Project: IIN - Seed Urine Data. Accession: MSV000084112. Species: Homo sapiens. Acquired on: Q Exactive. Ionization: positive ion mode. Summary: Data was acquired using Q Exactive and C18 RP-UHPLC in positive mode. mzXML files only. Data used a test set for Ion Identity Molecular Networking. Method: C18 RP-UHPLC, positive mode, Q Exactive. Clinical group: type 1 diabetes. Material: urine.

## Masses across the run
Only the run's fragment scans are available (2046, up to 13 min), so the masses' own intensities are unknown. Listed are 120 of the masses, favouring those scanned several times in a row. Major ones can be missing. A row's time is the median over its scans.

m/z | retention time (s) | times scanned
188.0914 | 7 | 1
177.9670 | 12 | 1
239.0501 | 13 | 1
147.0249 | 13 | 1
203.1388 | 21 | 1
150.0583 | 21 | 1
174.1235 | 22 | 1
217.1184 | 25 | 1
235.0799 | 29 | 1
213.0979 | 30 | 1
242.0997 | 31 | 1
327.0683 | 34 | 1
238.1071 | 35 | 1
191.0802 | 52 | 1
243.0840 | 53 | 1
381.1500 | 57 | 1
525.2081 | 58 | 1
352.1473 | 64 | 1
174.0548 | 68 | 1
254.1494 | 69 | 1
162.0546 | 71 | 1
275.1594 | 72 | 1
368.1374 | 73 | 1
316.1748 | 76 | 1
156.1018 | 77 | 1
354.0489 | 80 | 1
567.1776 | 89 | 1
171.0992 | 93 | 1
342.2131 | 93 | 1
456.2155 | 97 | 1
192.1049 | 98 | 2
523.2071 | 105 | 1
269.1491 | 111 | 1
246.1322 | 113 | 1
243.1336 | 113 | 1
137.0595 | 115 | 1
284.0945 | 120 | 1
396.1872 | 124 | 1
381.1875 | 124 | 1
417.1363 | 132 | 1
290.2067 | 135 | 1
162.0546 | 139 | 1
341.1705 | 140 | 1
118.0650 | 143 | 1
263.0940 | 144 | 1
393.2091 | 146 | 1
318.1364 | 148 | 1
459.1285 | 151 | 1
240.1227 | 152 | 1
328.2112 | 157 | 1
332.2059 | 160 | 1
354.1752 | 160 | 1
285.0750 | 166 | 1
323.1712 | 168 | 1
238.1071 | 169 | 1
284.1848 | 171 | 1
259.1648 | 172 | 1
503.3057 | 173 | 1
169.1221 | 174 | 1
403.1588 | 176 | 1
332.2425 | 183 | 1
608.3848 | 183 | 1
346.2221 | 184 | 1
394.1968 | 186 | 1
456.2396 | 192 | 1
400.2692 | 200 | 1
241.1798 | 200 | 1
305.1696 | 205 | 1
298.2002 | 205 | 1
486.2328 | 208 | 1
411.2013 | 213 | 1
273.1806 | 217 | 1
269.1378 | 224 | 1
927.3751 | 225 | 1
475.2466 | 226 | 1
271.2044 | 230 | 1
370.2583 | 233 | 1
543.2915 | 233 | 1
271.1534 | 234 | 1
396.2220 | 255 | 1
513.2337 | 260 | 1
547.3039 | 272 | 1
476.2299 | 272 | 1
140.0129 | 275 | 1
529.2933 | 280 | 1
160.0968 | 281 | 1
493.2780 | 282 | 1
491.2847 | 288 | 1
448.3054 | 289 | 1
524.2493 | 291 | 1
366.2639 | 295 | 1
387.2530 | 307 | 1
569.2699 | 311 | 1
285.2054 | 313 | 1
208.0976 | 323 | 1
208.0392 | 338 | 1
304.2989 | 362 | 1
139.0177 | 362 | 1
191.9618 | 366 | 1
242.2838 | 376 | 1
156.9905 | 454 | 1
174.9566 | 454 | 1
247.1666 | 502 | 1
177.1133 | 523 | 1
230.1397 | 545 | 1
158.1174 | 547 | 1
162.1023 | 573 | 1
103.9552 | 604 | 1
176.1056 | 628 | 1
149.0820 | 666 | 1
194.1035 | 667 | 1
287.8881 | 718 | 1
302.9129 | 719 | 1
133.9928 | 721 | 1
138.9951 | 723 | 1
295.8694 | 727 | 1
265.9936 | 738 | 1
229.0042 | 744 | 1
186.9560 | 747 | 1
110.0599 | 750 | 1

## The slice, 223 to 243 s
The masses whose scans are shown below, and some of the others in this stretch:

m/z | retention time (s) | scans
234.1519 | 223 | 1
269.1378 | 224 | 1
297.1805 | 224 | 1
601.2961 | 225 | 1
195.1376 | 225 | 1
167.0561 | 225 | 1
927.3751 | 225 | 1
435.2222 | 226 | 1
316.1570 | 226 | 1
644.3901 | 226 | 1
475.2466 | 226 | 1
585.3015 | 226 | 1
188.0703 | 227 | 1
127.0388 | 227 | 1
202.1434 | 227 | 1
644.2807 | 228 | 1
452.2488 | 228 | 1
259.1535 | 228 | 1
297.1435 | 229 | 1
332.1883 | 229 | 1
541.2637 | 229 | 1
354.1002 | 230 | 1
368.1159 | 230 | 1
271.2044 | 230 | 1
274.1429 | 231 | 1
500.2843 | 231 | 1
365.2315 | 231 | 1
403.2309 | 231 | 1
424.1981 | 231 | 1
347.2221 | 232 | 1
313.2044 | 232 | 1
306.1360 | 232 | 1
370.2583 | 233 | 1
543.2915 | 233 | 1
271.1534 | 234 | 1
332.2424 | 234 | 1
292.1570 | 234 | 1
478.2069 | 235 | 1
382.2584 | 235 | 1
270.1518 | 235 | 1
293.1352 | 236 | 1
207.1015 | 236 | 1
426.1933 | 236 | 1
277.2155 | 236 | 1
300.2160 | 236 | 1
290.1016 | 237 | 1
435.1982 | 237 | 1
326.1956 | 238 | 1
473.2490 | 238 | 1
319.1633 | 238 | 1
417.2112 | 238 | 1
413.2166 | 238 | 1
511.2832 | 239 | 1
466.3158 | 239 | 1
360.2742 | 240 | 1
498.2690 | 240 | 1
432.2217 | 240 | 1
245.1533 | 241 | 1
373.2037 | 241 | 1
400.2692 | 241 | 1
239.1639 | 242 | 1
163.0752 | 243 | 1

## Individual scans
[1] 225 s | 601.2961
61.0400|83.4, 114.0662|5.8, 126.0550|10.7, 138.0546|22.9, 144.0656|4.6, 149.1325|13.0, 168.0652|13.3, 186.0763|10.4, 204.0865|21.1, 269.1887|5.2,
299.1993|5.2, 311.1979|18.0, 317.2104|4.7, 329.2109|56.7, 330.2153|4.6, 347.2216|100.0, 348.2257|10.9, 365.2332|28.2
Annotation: Fragments with one fitting formula: 168.0652 C8H10NO3+, 149.1325 C11H17+, 138.0546 C7H8NO2+, 126.0550 C6H8NO2+, 114.0662 C4H8N3O+. No formula scored well. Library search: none.

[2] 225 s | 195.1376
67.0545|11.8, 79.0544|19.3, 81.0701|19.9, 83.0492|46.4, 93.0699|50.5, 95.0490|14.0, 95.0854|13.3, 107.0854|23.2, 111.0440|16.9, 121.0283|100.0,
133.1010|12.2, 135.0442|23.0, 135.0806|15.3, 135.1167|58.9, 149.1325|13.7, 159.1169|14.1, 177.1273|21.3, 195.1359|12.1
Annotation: Mass differences fit H2O to 177.1273, 2 H2O to 159.1169, CH2O2 to 149.1325, C2H4O2 to 135.1167. Fragments with one fitting formula: 149.1325 C11H17+, 135.1167 C10H15+, 135.0806 C9H11O+, 133.1010 C10H13+, 111.0440 C6H7O2+, 107.0854 C8H11+, 95.0854 C7H11+, 95.0490 C6H7O+, 93.0699 C7H9+, 83.0492 C5H7O+, 81.0701 C6H9+, 79.0544 C6H7+, 67.0545 C5H7+. No formula scored well. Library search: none.

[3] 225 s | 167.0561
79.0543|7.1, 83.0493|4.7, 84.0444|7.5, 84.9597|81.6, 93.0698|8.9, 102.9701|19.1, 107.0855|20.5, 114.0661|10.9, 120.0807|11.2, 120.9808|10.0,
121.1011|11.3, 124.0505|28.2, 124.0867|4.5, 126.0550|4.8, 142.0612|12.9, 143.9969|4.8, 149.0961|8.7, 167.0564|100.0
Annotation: Likely formula C6H6N4O2 ([M+H]+, ion C6H7N4O2+). Some main peaks are unassigned, so the spectrum may be mixed.

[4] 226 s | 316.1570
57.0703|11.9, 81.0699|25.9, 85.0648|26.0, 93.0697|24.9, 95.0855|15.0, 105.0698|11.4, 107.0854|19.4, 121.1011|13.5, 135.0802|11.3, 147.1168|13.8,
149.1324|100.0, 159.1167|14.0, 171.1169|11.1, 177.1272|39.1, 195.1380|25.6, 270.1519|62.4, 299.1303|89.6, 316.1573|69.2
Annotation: Likely formula C15H25NO4S ([M+H]+, ion C15H26NO4S+).
Peaks:
  316.1573 = precursor
  299.1303 = C15H23O4S+
  270.1519 = C14H24NO2S+
  195.1380 = C12H19O2+
  177.1272 = C12H17O+
  171.1169 = C13H15+
  159.1167 = C12H15+
  149.1324 = C11H17+
  147.1168 = C11H15+
  135.0802 = C9H11O+
  121.1011 = C9H13+
  107.0854 = C8H11+
  105.0698 = C8H9+
  95.0855 = C7H11+
  93.0697 = C7H9+
  85.0648 = C5H9O+
  81.0699 = C6H9+
  57.0703 = C4H9+

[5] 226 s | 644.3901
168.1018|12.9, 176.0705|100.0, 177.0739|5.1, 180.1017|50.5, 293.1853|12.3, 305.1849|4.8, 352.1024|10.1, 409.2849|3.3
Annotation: Candidate ion formulas, none certain: C35H54N3O8+ 0.27. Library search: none.

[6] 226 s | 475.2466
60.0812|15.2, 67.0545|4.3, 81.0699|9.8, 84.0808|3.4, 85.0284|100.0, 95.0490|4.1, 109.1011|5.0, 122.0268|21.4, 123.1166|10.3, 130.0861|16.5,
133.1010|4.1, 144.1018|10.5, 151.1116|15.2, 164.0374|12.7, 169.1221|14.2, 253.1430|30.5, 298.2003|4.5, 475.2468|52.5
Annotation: Likely formula C22H38N2O7S ([M+H]+, ion C22H39N2O7S+).
Peaks:
  475.2468 = precursor
  298.2003 = C16H28NO4+
  253.1430 = C14H21O4+
  169.1221 = C10H17O2+
  164.0374 = C5H10NO3S+
  151.1116 = C10H15O+
  144.1018 = C7H14NO2+
  133.1010 = C10H13+
  130.0861 = C6H12NO2+
  123.1166 = C9H15+
  122.0268 = C3H8NO2S+
  109.1011 = C8H13+
  95.0490 = C6H7O+
  85.0284 = C4H5O2+
  81.0699 = C6H9+
  67.0545 = C5H7+
  60.0812 = C3H10N+
Structure candidates for C22H38N2O7S [M+H]+, most likely first:
  CCCCCC=CC(CC(=O)OC(CC(=O)[O-])C[N+](C)(C)C)SCC(NC(C)=O)C(=O)O (in silico) (0.15)
  something else (0.85)

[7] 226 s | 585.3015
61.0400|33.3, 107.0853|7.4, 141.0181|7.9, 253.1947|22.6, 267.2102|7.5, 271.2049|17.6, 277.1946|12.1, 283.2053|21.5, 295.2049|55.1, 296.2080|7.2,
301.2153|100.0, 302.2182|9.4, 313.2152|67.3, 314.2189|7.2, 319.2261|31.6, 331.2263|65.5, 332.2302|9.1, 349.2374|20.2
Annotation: Fragments with one fitting formula: 141.0181 C6H5O4+, 107.0853 C8H11+. Candidate ion formulas, none certain: C28H45N2O11+ 0.24. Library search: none.

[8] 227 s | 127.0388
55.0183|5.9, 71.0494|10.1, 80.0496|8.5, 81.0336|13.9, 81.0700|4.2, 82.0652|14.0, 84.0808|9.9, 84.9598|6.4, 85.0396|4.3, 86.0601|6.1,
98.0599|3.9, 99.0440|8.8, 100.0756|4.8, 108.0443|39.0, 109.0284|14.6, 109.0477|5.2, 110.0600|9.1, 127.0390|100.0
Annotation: Mass differences fit H2O to 109.0284, CO to 99.0440, CH2O2 to 81.0336. Fragments with one fitting formula: 109.0284 C6H5O2+, 99.0440 C5H7O2+, 85.0396 C3H5N2O+, 81.0336 C5H5O+, 71.0494 C4H7O+, 55.0183 C3H3O+. No formula scored well. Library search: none.

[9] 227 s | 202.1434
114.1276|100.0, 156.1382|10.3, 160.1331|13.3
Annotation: Likely N-Acetylaminooctanoic acid, CCCCCCC(NC(C)=O)C(=O)O (C10H19NO3, [M+H]+). Class: Carboxylic acids and derivatives.
Peaks:
  160.1331 = C8H18NO2+
  156.1382 = C9H18NO+
  114.1276 = C7H16N+
Structure candidates for C10H19NO3 [M+H]+, most likely first:
  N-Acetylaminooctanoic acid, CCCCCCC(NC(C)=O)C(=O)O (0.73)
  something else (0.27)

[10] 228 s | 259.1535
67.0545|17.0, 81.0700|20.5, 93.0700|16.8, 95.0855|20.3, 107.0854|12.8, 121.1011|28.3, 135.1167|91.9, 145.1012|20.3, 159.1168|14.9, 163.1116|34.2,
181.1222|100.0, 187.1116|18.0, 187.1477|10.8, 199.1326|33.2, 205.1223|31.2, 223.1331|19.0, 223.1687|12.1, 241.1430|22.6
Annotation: Likely formula C13H22O5 ([M+H]+, ion C13H23O5+).
Peaks:
  241.1430 = C13H21O4+
  223.1331 = C13H19O3+
  205.1223 = C13H17O2+
  199.1326 = C11H19O3+
  187.1116 = C13H15O+
  181.1222 = C11H17O2+
  163.1116 = C11H15O+
  159.1168 = C12H15+
  145.1012 = C11H13+
  135.1167 = C10H15+
  121.1011 = C9H13+
  107.0854 = C8H11+
  95.0855 = C7H11+
  93.0700 = C7H9+
  81.0700 = C6H9+
  67.0545 = C5H7+
Structure candidates for C13H22O5 [M+H]+, most likely first:
  7-[(2R,5R)-5-(carboxymethyl)oxolan-2-yl]heptanoic acid, O=C(O)CCCCCCC1CCC(CC(=O)O)O1 (0.38)
  something else (0.62)

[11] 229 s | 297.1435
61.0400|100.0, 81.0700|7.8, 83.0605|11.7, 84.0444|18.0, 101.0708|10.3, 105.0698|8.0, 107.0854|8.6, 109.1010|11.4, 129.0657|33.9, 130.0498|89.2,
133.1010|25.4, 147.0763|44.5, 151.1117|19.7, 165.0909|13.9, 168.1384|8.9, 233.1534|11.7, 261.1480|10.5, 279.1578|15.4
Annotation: Fragments with one fitting formula: 168.1384 C10H18NO+, 151.1117 C10H15O+, 147.0763 C5H11N2O3+, 133.1010 C10H13+, 130.0498 C5H8NO3+, 129.0657 C5H9N2O2+, 109.1010 C8H13+, 107.0854 C8H11+, 105.0698 C8H9+, 101.0708 C4H9N2O+, 84.0444 C4H6NO+, 83.0605 C4H7N2+, 81.0700 C6H9+. Often a marker: 84.0444 (glutamate or glutamine fragment); isomers are possible. Candidate ion formulas, none certain: C14H21N2O5+ 0.31. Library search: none. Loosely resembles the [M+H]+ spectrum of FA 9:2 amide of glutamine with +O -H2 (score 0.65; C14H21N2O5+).

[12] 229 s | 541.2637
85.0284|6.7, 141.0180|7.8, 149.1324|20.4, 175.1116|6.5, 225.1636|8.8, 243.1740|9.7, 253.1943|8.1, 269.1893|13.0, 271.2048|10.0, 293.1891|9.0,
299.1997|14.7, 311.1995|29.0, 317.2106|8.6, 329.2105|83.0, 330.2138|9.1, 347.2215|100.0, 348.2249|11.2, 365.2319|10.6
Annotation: [M+H]+ of C27H40O11; a weak lead is CC12CCC(OC3OC(C(=O)O)C(O)C(O)C3O)CC1CCC1C2C(=O)CC2(C)C1CCC2(O)C(=O)CO or something close to it. Class: Steroids and steroid derivatives.
Peaks:
  365.2319 = C21H33O5+
  347.2215 = C21H31O4+
  329.2105 = C21H29O3+
  317.2106 = C20H29O3+
  311.1995 = C21H27O2+
  299.1997 = C20H27O2+
  293.1891 = C21H25O+
  271.2048 = C19H27O+
  269.1893 = C19H25O+
  253.1943 = C19H25+
  243.1740 = C17H23O+
  225.1636 = C17H21+
  175.1116 = C12H15O+
  149.1324 = C11H17+
  141.0180 = C6H5O4+
  85.0284 = C4H5O2+
Structure candidates for C27H40O11 [M+H]+, most likely first:
  CC12CCC(OC3OC(C(=O)O)C(O)C(O)C3O)CC1CCC1C2C(=O)CC2(C)C1CCC2(O)C(=O)CO (0.33)
  CC12CCC(O)CC1CCC1C2C(=O)CC2(C)C1CCC2(O)C(=O)COC1OC(C(=O)O)C(O)C(O)C1O (0.23)
  something else (0.44)

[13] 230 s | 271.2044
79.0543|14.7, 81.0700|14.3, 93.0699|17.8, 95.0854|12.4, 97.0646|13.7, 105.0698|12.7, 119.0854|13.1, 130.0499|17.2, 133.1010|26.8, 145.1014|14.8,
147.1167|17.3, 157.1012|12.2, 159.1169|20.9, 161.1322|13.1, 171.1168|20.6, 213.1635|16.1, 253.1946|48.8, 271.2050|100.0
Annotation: Precursor ion composition C19H27O+; no structure assigned.
Peaks:
  271.2050 = precursor
  253.1946 = C19H25+
  213.1635 = C16H21+
  171.1168 = C13H15+
  161.1322 = C12H17+
  159.1169 = C12H15+
  157.1012 = C12H13+
  147.1167 = C11H15+
  145.1014 = C11H13+
  133.1010 = C10H13+
  119.0854 = C9H11+
  105.0698 = C8H9+
  97.0646 = C6H9O+
  95.0854 = C7H11+
  93.0699 = C7H9+
  81.0700 = C6H9+
  79.0543 = C6H7+

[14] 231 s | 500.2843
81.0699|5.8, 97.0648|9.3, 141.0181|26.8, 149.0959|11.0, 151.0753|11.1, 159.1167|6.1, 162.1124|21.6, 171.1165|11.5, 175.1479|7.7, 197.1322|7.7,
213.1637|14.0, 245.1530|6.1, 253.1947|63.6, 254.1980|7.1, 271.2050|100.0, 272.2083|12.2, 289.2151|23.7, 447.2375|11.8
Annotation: Composition C25H42NO9+; not identified further. Class: Steroids and steroid derivatives.
Peaks:
  447.2375 = C25H35O7+
  289.2151 = C19H29O2+
  271.2050 = C19H27O+
  253.1947 = C19H25+
  245.1530 = C16H21O2+
  213.1637 = C16H21+
  197.1322 = C15H17+
  175.1479 = C13H19+
  171.1165 = C13H15+
  162.1124 = C7H16NO3+
  159.1167 = C12H15+
  151.0753 = C9H11O2+
  149.0959 = C10H13O+
  141.0181 = C6H5O4+
  97.0648 = C6H9O+
  81.0699 = C6H9+

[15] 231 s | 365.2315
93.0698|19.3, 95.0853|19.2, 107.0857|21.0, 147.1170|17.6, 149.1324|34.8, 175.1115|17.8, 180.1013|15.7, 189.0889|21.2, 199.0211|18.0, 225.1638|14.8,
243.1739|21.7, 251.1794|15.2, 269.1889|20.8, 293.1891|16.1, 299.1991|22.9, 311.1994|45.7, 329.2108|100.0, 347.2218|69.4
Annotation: [M+H]+ of C21H32O5; a weak lead is Tetrahydrocortisone, CC12CCC(O)CC1CCC1C2C(=O)CC2(C)C1CCC2(O)C(=O)CO or something close to it. Class: Steroids and steroid derivatives.
Peaks:
  347.2218 = C21H31O4+
  329.2108 = C21H29O3+
  311.1994 = C21H27O2+
  299.1991 = C20H27O2+
  293.1891 = C21H25O+
  269.1889 = C19H25O+
  251.1794 = C19H23+
  243.1739 = C17H23O+
  175.1115 = C12H15O+
  149.1324 = C11H17+
  147.1170 = C11H15+
  107.0857 = C8H11+
  95.0853 = C7H11+
  93.0698 = C7H9+
Structure candidates for C21H32O5 [M+H]+, most likely first:
  Tetrahydrocortisone, CC12CCC(O)CC1CCC1C2C(=O)CC2(C)C1CCC2(O)C(=O)CO (0.43)
  18-Hydroxy-11-dehydrotetrahydrocorticosterone, CC12CCC(O)CC1CCC1C2C(=O)CC2(CO)C(C(=O)CO)CCC12 (0.09)
  CC12C=CC(=O)CC1CCC1C2CCC2(C)C1C(O)CC2(O)C(O)CO (0.04)
  CC12C(=CC(=O)CC1O)CCC1C2CCC2(C)C1CCC2(O)C(O)CO (0.04)
  something else (0.40)

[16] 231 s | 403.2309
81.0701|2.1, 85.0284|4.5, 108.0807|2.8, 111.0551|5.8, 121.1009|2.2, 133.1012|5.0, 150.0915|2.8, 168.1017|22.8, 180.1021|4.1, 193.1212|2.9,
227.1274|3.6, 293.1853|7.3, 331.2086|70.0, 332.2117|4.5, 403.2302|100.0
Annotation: Likely formula C18H36O8 ([M+Na]+, ion C18H36NaO8+). A better scan would help confirm this.
Peaks:
  403.2302 = precursor
  331.2086 = C15H32NaO6+
  193.1212 = C12H17O2+
  133.1012 = C10H13+
  85.0284 = C4H5O2+
Structure candidates for C18H36O8 [M+Na]+, most likely first:
  CCC(C)COCCOCCOCCOCCOCCOCCC(=O)O (0.27)
  CCCCCOCCOCCOCCOCCOCCOCCC(=O)O (0.24)
  something else (0.49)

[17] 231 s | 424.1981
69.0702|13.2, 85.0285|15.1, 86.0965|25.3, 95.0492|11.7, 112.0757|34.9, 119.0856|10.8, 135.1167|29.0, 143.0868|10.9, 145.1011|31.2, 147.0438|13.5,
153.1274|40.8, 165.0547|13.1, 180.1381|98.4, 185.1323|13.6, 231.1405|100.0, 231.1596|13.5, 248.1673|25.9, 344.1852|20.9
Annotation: Mass differences fit C6H8O6 to 248.1673. Fragments with one fitting formula: 153.1274 C10H17O+, 145.1011 C11H13+, 135.1167 C10H15+, 119.0856 C9H11+, 112.0757 C6H10NO+, 95.0492 C6H7O+, 86.0965 C5H12N+, 85.0285 C4H5O2+, 69.0702 C5H9+. Often a marker: 86.0965 (leucine or isoleucine immonium); isomers are possible. No formula scored well. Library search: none.

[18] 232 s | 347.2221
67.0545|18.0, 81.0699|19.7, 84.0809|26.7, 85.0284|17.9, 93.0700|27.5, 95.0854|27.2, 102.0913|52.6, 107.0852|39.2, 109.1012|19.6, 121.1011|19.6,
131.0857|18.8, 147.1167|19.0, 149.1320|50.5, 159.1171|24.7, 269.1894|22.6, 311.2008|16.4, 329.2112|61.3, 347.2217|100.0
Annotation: Comes out with scan 15, and together they fit one molecule, C21H32O5, as [M+H]+ there and [M+H-H2O]+ here. Going by this scan only: Mass differences fit H2O to 329.2112, 2 H2O to 311.2008. Fragments with one fitting formula: 159.1171 C12H15+, 149.1320 C11H17+, 147.1167 C11H15+, 131.0857 C10H11+, 121.1011 C9H13+, 109.1012 C8H13+, 107.0852 C8H11+, 102.0913 C5H12NO+, 95.0854 C7H11+, 93.0700 C7H9+, 85.0284 C4H5O2+, 84.0809 C5H10N+, 81.0699 C6H9+, 67.0545 C5H7+. Often a marker: 84.0809 (lysine or pipecolate immonium); isomers are possible. No formula scored well. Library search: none.

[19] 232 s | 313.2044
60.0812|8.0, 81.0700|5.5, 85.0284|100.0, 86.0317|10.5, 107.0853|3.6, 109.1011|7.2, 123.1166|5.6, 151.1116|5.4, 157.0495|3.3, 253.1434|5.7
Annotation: Fragments with one fitting formula: 151.1116 C10H15O+, 123.1166 C9H15+, 109.1011 C8H13+, 85.0284 C4H5O2+, 81.0700 C6H9+, 60.0812 C3H10N+. Often a marker: 85.0284 (the acylcarnitine marker); isomers are possible. No formula scored well. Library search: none.

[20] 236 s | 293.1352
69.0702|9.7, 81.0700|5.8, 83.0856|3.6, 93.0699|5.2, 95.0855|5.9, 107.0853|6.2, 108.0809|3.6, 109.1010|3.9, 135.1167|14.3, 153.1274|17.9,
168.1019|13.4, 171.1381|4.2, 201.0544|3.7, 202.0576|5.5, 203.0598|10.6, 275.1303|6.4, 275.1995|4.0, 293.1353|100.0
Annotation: Composition C14H22NaO5+; not identified further. This ion alone may not settle the call.
Peaks:
  293.1353 = precursor
  171.1381 = C10H19O2+
  153.1274 = C10H17O+
  135.1167 = C10H15+
  109.1010 = C8H13+
  107.0853 = C8H11+
  95.0855 = C7H11+
  93.0699 = C7H9+
  83.0856 = C6H11+
  81.0700 = C6H9+
  69.0702 = C5H9+

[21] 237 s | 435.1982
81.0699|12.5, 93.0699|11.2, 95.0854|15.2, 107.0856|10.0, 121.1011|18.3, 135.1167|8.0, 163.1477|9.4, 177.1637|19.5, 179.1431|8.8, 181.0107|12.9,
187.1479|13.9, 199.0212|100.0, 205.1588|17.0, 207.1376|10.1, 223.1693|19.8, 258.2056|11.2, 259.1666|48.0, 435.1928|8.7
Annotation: Likely formula C21H32O8 ([M+Na]+, ion C21H32NaO8+).
Peaks:
  259.1666 = C15H24NaO2+
  223.1693 = C14H23O2+
  207.1376 = C13H19O2+
  205.1588 = C14H21O+
  199.0212 = C6H8NaO6+
  187.1479 = C14H19+
  181.0107 = C6H6NaO5+
  179.1431 = C12H19O+
  177.1637 = C13H21+
  163.1477 = C12H19+
  135.1167 = C10H15+
  121.1011 = C9H13+
  107.0856 = C8H11+
  95.0854 = C7H11+
  93.0699 = C7H9+
  81.0699 = C6H9+

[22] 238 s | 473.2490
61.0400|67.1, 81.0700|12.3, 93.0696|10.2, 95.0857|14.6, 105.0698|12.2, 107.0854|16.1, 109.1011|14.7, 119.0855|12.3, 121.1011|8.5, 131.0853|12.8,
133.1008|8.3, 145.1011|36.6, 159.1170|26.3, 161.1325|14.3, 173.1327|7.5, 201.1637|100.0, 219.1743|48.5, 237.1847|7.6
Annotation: Composition C22H37N2O9+; not identified further. This ion alone may not settle the call.
Peaks:
  237.1847 = C15H25O2+
  219.1743 = C15H23O+
  201.1637 = C15H21+
  173.1327 = C13H17+
  161.1325 = C12H17+
  159.1170 = C12H15+
  145.1011 = C11H13+
  133.1008 = C10H13+
  131.0853 = C10H11+
  121.1011 = C9H13+
  119.0855 = C9H11+
  109.1011 = C8H13+
  107.0854 = C8H11+
  105.0698 = C8H9+
  95.0857 = C7H11+
  93.0696 = C7H9+
  81.0700 = C6H9+

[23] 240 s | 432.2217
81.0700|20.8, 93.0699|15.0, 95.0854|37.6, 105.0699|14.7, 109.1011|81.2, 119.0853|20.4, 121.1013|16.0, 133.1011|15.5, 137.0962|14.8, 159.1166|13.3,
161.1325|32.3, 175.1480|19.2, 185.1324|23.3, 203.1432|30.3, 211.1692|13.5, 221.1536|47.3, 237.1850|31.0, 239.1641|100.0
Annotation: Composition C20H34NO9+; not identified further.
Peaks:
  239.1641 = C14H23O3+
  237.1850 = C15H25O2+
  221.1536 = C14H21O2+
  211.1692 = C13H23O2+
  203.1432 = C14H19O+
  185.1324 = C14H17+
  175.1480 = C13H19+
  161.1325 = C12H17+
  159.1166 = C12H15+
  137.0962 = C9H13O+
  133.1011 = C10H13+
  121.1013 = C9H13+
  119.0853 = C9H11+
  109.1011 = C8H13+
  105.0699 = C8H9+
  95.0854 = C7H11+
  93.0699 = C7H9+
  81.0700 = C6H9+

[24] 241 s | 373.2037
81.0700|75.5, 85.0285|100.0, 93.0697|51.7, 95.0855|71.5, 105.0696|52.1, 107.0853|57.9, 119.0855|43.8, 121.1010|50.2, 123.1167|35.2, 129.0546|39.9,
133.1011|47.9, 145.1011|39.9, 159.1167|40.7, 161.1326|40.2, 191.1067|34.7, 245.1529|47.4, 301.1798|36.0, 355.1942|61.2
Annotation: Formula only (level 4): ion C19H33O5S+; adduct uncertain.
Peaks:
  355.1942 = C19H31O4S+
  301.1798 = C19H25O3+
  245.1529 = C16H21O2+
  191.1067 = C12H15O2+
  161.1326 = C12H17+
  159.1167 = C12H15+
  145.1011 = C11H13+
  133.1011 = C10H13+
  129.0546 = C6H9O3+
  123.1167 = C9H15+
  121.1010 = C9H13+
  119.0855 = C9H11+
  107.0853 = C8H11+
  105.0696 = C8H9+
  95.0855 = C7H11+
  93.0697 = C7H9+
  85.0285 = C4H5O2+
  81.0700 = C6H9+

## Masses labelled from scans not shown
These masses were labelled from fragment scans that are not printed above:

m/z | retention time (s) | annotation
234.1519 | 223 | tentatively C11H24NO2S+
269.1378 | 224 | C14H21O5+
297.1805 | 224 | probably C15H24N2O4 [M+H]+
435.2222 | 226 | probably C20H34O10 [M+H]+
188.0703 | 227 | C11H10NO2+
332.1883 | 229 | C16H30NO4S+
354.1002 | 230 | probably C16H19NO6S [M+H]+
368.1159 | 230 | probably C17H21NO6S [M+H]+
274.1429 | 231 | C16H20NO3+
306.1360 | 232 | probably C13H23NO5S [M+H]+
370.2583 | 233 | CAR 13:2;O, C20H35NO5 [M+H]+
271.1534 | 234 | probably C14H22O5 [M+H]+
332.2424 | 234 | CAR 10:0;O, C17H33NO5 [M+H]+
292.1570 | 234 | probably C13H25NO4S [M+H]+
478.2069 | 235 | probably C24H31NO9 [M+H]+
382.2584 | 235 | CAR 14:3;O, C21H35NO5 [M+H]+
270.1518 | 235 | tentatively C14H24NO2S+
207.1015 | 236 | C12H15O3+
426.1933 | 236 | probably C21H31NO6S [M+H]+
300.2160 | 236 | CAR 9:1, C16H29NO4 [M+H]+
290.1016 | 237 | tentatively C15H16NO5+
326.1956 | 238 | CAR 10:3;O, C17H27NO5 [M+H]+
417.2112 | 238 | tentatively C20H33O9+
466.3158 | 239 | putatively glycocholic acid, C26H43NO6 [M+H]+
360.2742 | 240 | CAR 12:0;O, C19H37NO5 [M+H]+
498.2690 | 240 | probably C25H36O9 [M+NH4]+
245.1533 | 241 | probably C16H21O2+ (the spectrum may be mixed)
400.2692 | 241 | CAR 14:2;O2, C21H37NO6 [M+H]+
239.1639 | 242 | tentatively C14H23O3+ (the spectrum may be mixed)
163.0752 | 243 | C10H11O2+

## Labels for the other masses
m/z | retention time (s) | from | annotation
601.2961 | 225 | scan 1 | no label
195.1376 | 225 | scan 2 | no label
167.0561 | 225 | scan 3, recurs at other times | probably C6H6N4O2 [M+H]+ (the spectrum may be mixed) (perhaps background, or a peak's tail)
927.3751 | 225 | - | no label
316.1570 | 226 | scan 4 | probably C15H25NO4S [M+H]+
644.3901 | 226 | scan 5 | no label
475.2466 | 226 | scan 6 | probably C22H38N2O7S [M+H]+
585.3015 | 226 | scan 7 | no label
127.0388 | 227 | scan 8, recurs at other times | no label (perhaps background, or a peak's tail)
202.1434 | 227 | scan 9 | likely N-Acetylaminooctanoic acid, C10H19NO3 [M+H]+
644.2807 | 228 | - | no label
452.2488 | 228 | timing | probably [M+NH4]+ of the molecule that gives 435.2222 (C20H34O10)
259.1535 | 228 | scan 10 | probably C13H22O5 [M+H]+
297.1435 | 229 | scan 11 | no label
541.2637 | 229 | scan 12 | tentatively CC12CCC(OC3OC(C(=O)O)C(O)C(O)C3O)CC1CCC1C2C(=O)CC2(C)C1CCC2(O)C(=O)CO or an isomer, C27H40O11 [M+H]+
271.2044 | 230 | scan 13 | C19H27O+
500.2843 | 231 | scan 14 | C25H42NO9+
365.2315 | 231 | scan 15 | tentatively Tetrahydrocortisone or an isomer, C21H32O5 [M+H]+
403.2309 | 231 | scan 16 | probably C18H36O8 [M+Na]+
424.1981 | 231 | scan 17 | no label
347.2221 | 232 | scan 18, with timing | probably [M+H-H2O]+ of the molecule that gives 365.2315 (tentatively Tetrahydrocortisone or an isomer)
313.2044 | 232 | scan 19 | no label
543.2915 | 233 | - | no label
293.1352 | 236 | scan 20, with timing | probably [M+Na]+ of the molecule that gives 271.1534 (C14H22O5)
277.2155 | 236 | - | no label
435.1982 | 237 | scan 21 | probably C21H32O8 [M+Na]+
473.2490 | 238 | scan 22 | probably C22H37N2O9+
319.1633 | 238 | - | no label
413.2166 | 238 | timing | probably [M+H]+ of the molecule that gives 435.1982 (C21H32O8)
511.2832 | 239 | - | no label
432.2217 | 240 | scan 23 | C20H34NO9+
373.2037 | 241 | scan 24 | C19H33O5S+

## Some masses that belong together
- At 226 s, 2 masses probably come from one molecule, C20H34O10: 435.2222 [M+H]+ and 452.2488 [M+NH4]+.
- At 231 s, 2 masses probably come from one molecule, tentatively Tetrahydrocortisone or an isomer (C21H32O5): 365.2315 [M+H]+ and 347.2221 [M+H-H2O]+.
- At 234 s, 2 masses probably come from one molecule, C14H22O5: 271.1534 [M+H]+ and 293.1352 [M+Na]+.
- At 237 s, 2 masses probably come from one molecule, C21H32O8: 435.1982 [M+Na]+ and 413.2166 [M+H]+.